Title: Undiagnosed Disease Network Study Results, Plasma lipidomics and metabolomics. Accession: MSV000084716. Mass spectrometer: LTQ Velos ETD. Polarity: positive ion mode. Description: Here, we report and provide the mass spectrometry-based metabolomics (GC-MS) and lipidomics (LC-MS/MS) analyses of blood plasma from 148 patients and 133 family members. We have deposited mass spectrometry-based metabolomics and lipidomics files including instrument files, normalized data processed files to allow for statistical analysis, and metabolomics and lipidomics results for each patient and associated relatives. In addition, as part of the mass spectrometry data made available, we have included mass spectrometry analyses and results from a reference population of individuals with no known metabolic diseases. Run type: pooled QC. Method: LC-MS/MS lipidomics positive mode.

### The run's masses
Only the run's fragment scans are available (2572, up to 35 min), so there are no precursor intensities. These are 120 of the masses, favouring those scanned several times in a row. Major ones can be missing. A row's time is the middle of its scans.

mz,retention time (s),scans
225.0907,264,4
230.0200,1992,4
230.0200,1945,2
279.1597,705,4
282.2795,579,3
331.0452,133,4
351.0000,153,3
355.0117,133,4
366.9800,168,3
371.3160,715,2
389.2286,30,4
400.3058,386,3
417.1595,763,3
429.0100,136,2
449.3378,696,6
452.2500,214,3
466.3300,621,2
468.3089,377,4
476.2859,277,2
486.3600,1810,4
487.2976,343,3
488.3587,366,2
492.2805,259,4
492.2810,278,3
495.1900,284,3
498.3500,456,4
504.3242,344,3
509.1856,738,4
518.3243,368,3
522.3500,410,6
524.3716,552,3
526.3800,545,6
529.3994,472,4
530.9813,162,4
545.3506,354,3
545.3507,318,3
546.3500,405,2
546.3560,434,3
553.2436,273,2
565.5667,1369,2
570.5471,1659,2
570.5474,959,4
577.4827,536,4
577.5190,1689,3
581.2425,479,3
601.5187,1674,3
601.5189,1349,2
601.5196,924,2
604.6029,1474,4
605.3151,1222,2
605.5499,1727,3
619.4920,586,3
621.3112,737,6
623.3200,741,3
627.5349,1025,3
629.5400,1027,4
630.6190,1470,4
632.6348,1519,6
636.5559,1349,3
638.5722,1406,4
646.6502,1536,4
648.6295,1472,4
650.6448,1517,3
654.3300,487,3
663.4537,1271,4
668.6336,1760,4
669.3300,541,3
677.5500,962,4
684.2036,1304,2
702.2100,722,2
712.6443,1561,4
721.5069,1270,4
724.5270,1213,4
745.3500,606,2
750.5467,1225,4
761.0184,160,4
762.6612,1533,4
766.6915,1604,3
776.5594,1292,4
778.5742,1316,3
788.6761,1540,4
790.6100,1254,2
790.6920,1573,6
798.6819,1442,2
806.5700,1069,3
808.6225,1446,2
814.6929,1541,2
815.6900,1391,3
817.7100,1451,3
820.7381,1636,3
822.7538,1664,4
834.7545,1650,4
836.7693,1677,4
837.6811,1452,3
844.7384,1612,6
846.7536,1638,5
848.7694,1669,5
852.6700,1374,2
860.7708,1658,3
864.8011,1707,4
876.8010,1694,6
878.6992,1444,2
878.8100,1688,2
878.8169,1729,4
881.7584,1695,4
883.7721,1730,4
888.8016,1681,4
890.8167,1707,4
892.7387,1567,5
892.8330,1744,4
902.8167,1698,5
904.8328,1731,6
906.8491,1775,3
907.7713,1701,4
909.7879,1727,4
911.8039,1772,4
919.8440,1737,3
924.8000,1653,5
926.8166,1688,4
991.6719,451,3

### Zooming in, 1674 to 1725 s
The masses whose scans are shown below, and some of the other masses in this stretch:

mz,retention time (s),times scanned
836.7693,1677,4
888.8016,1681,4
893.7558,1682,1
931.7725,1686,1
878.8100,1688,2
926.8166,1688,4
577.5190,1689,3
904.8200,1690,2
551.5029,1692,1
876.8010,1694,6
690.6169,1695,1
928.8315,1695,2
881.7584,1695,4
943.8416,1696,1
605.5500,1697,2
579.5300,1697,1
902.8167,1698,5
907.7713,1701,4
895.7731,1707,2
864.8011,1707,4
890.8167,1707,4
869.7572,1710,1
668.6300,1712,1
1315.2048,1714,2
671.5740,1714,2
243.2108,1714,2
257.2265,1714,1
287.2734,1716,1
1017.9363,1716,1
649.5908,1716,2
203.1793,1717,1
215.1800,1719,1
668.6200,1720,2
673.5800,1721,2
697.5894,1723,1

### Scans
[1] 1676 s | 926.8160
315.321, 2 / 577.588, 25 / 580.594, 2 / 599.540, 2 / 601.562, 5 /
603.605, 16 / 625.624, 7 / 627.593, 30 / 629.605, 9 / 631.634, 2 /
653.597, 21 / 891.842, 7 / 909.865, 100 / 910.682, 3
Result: Composition C59H108NO6+; not identified further. A better scan would help confirm this. Much of the strong signal is not assigned to this ion.

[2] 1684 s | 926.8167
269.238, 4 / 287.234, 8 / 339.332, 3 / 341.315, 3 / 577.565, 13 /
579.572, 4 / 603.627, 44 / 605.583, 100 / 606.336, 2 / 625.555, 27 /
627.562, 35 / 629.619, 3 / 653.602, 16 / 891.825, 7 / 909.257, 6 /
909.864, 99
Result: Best ion formula, uncertain: C59H108NO6+.

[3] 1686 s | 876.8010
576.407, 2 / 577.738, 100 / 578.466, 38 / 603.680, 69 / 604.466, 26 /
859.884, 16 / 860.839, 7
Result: Composition C55H106NO6+; not identified further. A better scan would help confirm this.

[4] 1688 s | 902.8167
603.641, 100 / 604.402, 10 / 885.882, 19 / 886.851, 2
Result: Composition C57H108NO6+; not identified further. A better scan would help confirm this.

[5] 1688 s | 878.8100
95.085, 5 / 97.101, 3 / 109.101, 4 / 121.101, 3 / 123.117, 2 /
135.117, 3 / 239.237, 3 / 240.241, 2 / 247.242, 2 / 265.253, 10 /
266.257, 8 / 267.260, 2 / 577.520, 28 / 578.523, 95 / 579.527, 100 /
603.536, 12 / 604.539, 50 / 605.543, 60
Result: Best ion formula, uncertain: C55H106NO6+. What was isolated is the M+2 isotope of that ion.

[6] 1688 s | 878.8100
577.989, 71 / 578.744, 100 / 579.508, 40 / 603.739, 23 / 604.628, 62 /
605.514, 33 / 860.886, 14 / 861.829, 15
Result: Best ion formula, uncertain: C55H106NO6+. What was isolated is the M+2 isotope of that ion.

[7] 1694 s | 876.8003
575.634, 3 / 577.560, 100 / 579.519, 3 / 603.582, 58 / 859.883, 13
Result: Composition C55H106NO6+; not identified further. A better scan would help confirm this.

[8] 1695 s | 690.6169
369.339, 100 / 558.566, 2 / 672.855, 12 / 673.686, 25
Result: Best ion formula, uncertain: C47H80NO2+. A better scan would help confirm this. Estimated probability 0.77.
Peak formulas, by exact mass:
  369.339 C26H43N+•

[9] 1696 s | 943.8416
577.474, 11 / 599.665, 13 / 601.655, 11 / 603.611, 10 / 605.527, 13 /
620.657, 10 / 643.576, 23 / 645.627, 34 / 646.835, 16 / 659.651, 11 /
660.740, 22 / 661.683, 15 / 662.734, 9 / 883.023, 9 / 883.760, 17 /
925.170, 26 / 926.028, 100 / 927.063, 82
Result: Best ion formula, uncertain: C59H111N2O6+. Another ion of the same compound would help confirm this.

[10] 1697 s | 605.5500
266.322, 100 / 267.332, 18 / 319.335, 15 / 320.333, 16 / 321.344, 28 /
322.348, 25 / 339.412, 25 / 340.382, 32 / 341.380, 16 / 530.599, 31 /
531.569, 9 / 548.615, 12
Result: Composition C39H73O4+; not identified further. A better scan would help confirm this.

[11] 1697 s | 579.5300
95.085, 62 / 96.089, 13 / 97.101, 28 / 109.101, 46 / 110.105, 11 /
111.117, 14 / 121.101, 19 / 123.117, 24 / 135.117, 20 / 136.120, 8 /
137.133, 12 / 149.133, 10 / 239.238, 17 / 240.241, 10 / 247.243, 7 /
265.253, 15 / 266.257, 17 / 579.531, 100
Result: Low-mass fragments fit 149.133 C11H17+, 137.133 C10H17+, 135.117 C10H15+, 123.117 C9H15+, 121.101 C9H13+, 111.117 C8H15+, 109.101 C8H13+, 97.101 C7H13+, 95.085 C7H11+.

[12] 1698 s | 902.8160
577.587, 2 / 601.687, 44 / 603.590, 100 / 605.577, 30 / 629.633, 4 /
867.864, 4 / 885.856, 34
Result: Best ion formula, uncertain: C57H108NO6+.

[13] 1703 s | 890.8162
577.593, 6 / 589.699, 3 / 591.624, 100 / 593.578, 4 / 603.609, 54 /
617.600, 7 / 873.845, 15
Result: Composition C56H108NO6+; not identified further. A better scan would help confirm this.

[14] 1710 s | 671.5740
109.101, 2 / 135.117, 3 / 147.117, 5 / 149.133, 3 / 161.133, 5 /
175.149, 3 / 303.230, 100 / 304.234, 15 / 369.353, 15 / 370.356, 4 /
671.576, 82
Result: A weak lead: CE 18:2, C45H76O2, [M+Na]+. Estimated probability 0.57.
Peak formulas, by exact mass:
  147.117 C11H15+
  161.133 C12H17+
  303.230 C18H32NaO2+
  369.353 C27H45+
  671.576 C45H76NaO2+ precursor

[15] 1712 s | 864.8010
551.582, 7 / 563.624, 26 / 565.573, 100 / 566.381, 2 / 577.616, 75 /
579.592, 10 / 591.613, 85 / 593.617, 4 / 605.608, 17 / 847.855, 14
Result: Composition C54H106NO6+; not identified further. A better scan would help confirm this.

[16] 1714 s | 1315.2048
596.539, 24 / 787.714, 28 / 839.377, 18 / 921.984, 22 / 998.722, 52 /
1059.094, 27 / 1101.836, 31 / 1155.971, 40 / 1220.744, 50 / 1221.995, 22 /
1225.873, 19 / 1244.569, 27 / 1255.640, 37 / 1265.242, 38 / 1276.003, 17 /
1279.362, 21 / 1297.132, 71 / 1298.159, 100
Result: Best ion formula, uncertain: C90H156NO4+. Another ion of the same compound would help confirm this.

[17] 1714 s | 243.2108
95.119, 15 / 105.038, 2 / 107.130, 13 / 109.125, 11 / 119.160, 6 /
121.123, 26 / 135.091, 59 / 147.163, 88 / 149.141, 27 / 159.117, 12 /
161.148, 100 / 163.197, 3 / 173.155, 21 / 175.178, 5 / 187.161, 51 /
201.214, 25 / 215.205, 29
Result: Composition C18H27+; not identified further. A better scan would help confirm this. Much of the strong signal is not assigned to this ion.

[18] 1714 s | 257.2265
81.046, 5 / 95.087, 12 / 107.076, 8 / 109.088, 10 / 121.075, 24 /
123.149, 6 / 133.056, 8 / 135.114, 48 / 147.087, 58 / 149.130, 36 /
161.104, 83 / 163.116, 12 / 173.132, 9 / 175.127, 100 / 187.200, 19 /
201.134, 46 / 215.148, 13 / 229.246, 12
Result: Composition C19H29+; not identified further. A better scan would help confirm this. Much of the strong signal is not assigned to this ion.

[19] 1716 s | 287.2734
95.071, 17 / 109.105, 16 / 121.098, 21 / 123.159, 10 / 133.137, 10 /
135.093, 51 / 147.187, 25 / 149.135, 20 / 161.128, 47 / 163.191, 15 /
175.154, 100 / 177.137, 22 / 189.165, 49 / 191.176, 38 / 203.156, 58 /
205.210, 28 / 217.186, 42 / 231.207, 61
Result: Composition C21H35+; not identified further. A better scan would help confirm this. Much of the strong signal is not assigned to this ion.

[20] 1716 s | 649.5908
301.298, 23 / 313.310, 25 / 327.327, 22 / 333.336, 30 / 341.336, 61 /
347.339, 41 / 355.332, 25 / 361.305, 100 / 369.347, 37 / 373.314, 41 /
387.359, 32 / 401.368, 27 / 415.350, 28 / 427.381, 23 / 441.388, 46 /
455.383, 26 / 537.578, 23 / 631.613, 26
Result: Comes out with scan 14, and the two masses fit one molecule, C45H76O2, as [M+Na]+ there and [M+H]+ here. That would make the ion C45H77O2+.

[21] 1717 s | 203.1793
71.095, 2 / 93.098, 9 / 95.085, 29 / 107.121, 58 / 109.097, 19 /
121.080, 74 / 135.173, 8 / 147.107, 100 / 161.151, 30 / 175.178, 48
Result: Composition C15H23+; not identified further. A better scan would help confirm this. Much of the strong signal is not assigned to this ion.

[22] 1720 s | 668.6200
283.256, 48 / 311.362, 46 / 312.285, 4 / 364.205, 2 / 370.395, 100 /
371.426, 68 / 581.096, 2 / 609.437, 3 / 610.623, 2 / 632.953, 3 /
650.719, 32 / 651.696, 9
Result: Composition C41H82NO5+; not identified further. A better scan would help confirm this. Much of the strong signal is not assigned to this ion.

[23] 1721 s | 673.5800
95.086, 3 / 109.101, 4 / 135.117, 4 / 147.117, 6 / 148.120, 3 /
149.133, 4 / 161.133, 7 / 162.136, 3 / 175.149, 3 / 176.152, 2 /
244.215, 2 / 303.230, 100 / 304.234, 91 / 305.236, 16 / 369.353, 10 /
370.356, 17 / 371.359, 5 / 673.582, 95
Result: Composition C45H76NaO2+; not identified further. What was isolated is the M+2 isotope of that ion.

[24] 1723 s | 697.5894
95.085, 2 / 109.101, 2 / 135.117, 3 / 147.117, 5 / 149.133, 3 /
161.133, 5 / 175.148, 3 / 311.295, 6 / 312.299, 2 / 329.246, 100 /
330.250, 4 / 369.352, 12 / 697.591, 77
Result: Ion C47H78NaO2+, likely [M+Na]+ of C47H78O2; structure open. Estimated probability 0.95. Likely class: Steroids and steroid derivatives.
Peak formulas, by exact mass:
  147.117 C11H15+
  161.133 C12H17+
  311.295 C20H39O2+
  329.246 C20H34NaO2+
  369.352 C27H45+
  697.591 C47H78NaO2+ precursor

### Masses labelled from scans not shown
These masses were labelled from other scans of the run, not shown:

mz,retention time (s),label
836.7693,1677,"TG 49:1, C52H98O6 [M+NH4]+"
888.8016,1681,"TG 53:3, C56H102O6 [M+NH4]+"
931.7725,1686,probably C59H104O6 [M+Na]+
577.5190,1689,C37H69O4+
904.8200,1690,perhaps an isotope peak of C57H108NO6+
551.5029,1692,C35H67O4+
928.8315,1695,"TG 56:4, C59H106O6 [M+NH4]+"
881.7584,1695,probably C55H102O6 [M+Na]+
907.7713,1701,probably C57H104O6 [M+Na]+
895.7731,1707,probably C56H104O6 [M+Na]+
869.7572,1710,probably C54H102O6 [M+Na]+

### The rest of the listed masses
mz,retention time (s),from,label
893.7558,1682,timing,probably [M+Na]+ of the molecule that gives 888.8016 (TG 53:3)
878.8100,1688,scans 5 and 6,perhaps an isotope peak of C55H106NO6+
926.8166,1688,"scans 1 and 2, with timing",probably [M+NH4]+ of the molecule that gives 931.7725 (C59H104O6)
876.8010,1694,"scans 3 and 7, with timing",probably [M+NH4]+ of the molecule that gives 881.7584 (C55H102O6)
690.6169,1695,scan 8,tentatively C47H80NO2+
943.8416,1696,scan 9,tentatively C59H111N2O6+
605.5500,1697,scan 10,probably C39H73O4+
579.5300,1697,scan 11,not assigned
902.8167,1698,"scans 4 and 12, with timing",probably [M+NH4]+ of the molecule that gives 907.7713 (C57H104O6)
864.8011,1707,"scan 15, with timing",probably [M+NH4]+ of the molecule that gives 869.7572 (C54H102O6)
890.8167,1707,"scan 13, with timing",probably [M+NH4]+ of the molecule that gives 895.7731 (C56H104O6)
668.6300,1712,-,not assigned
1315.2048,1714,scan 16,tentatively C90H156NO4+
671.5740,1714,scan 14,"tentatively CE 18:2, C45H76O2 [M+Na]+"
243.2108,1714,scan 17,probably C18H27+ (the spectrum may be mixed)
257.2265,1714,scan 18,probably C19H29+ (the spectrum may be mixed)
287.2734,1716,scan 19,probably C21H35+ (the spectrum may be mixed)
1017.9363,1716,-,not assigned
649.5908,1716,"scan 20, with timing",probably [M+H]+ of the molecule that gives 671.5740 (tentatively CE 18:2)
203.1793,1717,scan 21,probably C15H23+ (the spectrum may be mixed)
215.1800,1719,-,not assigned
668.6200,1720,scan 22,probably C41H82NO5+ (the spectrum may be mixed)
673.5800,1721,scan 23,perhaps an isotope peak of C45H76NaO2+
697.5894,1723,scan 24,probably C47H78O2 [M+Na]+

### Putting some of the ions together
- At 1681 s, 2 masses probably come from one molecule, TG 53:3 (C56H102O6): 888.8016 [M+NH4]+ and 893.7558 [M+Na]+.
- At 1686 s, 2 masses probably come from one molecule, C59H104O6: 931.7725 [M+Na]+ and 926.8166 [M+NH4]+.
- At 1695 s, 2 masses probably come from one molecule, C55H102O6: 881.7584 [M+Na]+ and 876.8010 [M+NH4]+.
- At 1701 s, 2 masses probably come from one molecule, C57H104O6: 907.7713 [M+Na]+ and 902.8167 [M+NH4]+.
- At 1707 s, 2 masses probably come from one molecule, C56H104O6: 895.7731 [M+Na]+ and 890.8167 [M+NH4]+.
- At 1710 s, 2 masses probably come from one molecule, C54H102O6: 869.7572 [M+Na]+ and 864.8011 [M+NH4]+.
- At 1714 s, 2 masses probably come from one molecule, tentatively CE 18:2 (C45H76O2): 671.5740 [M+Na]+ and 649.5908 [M+H]+.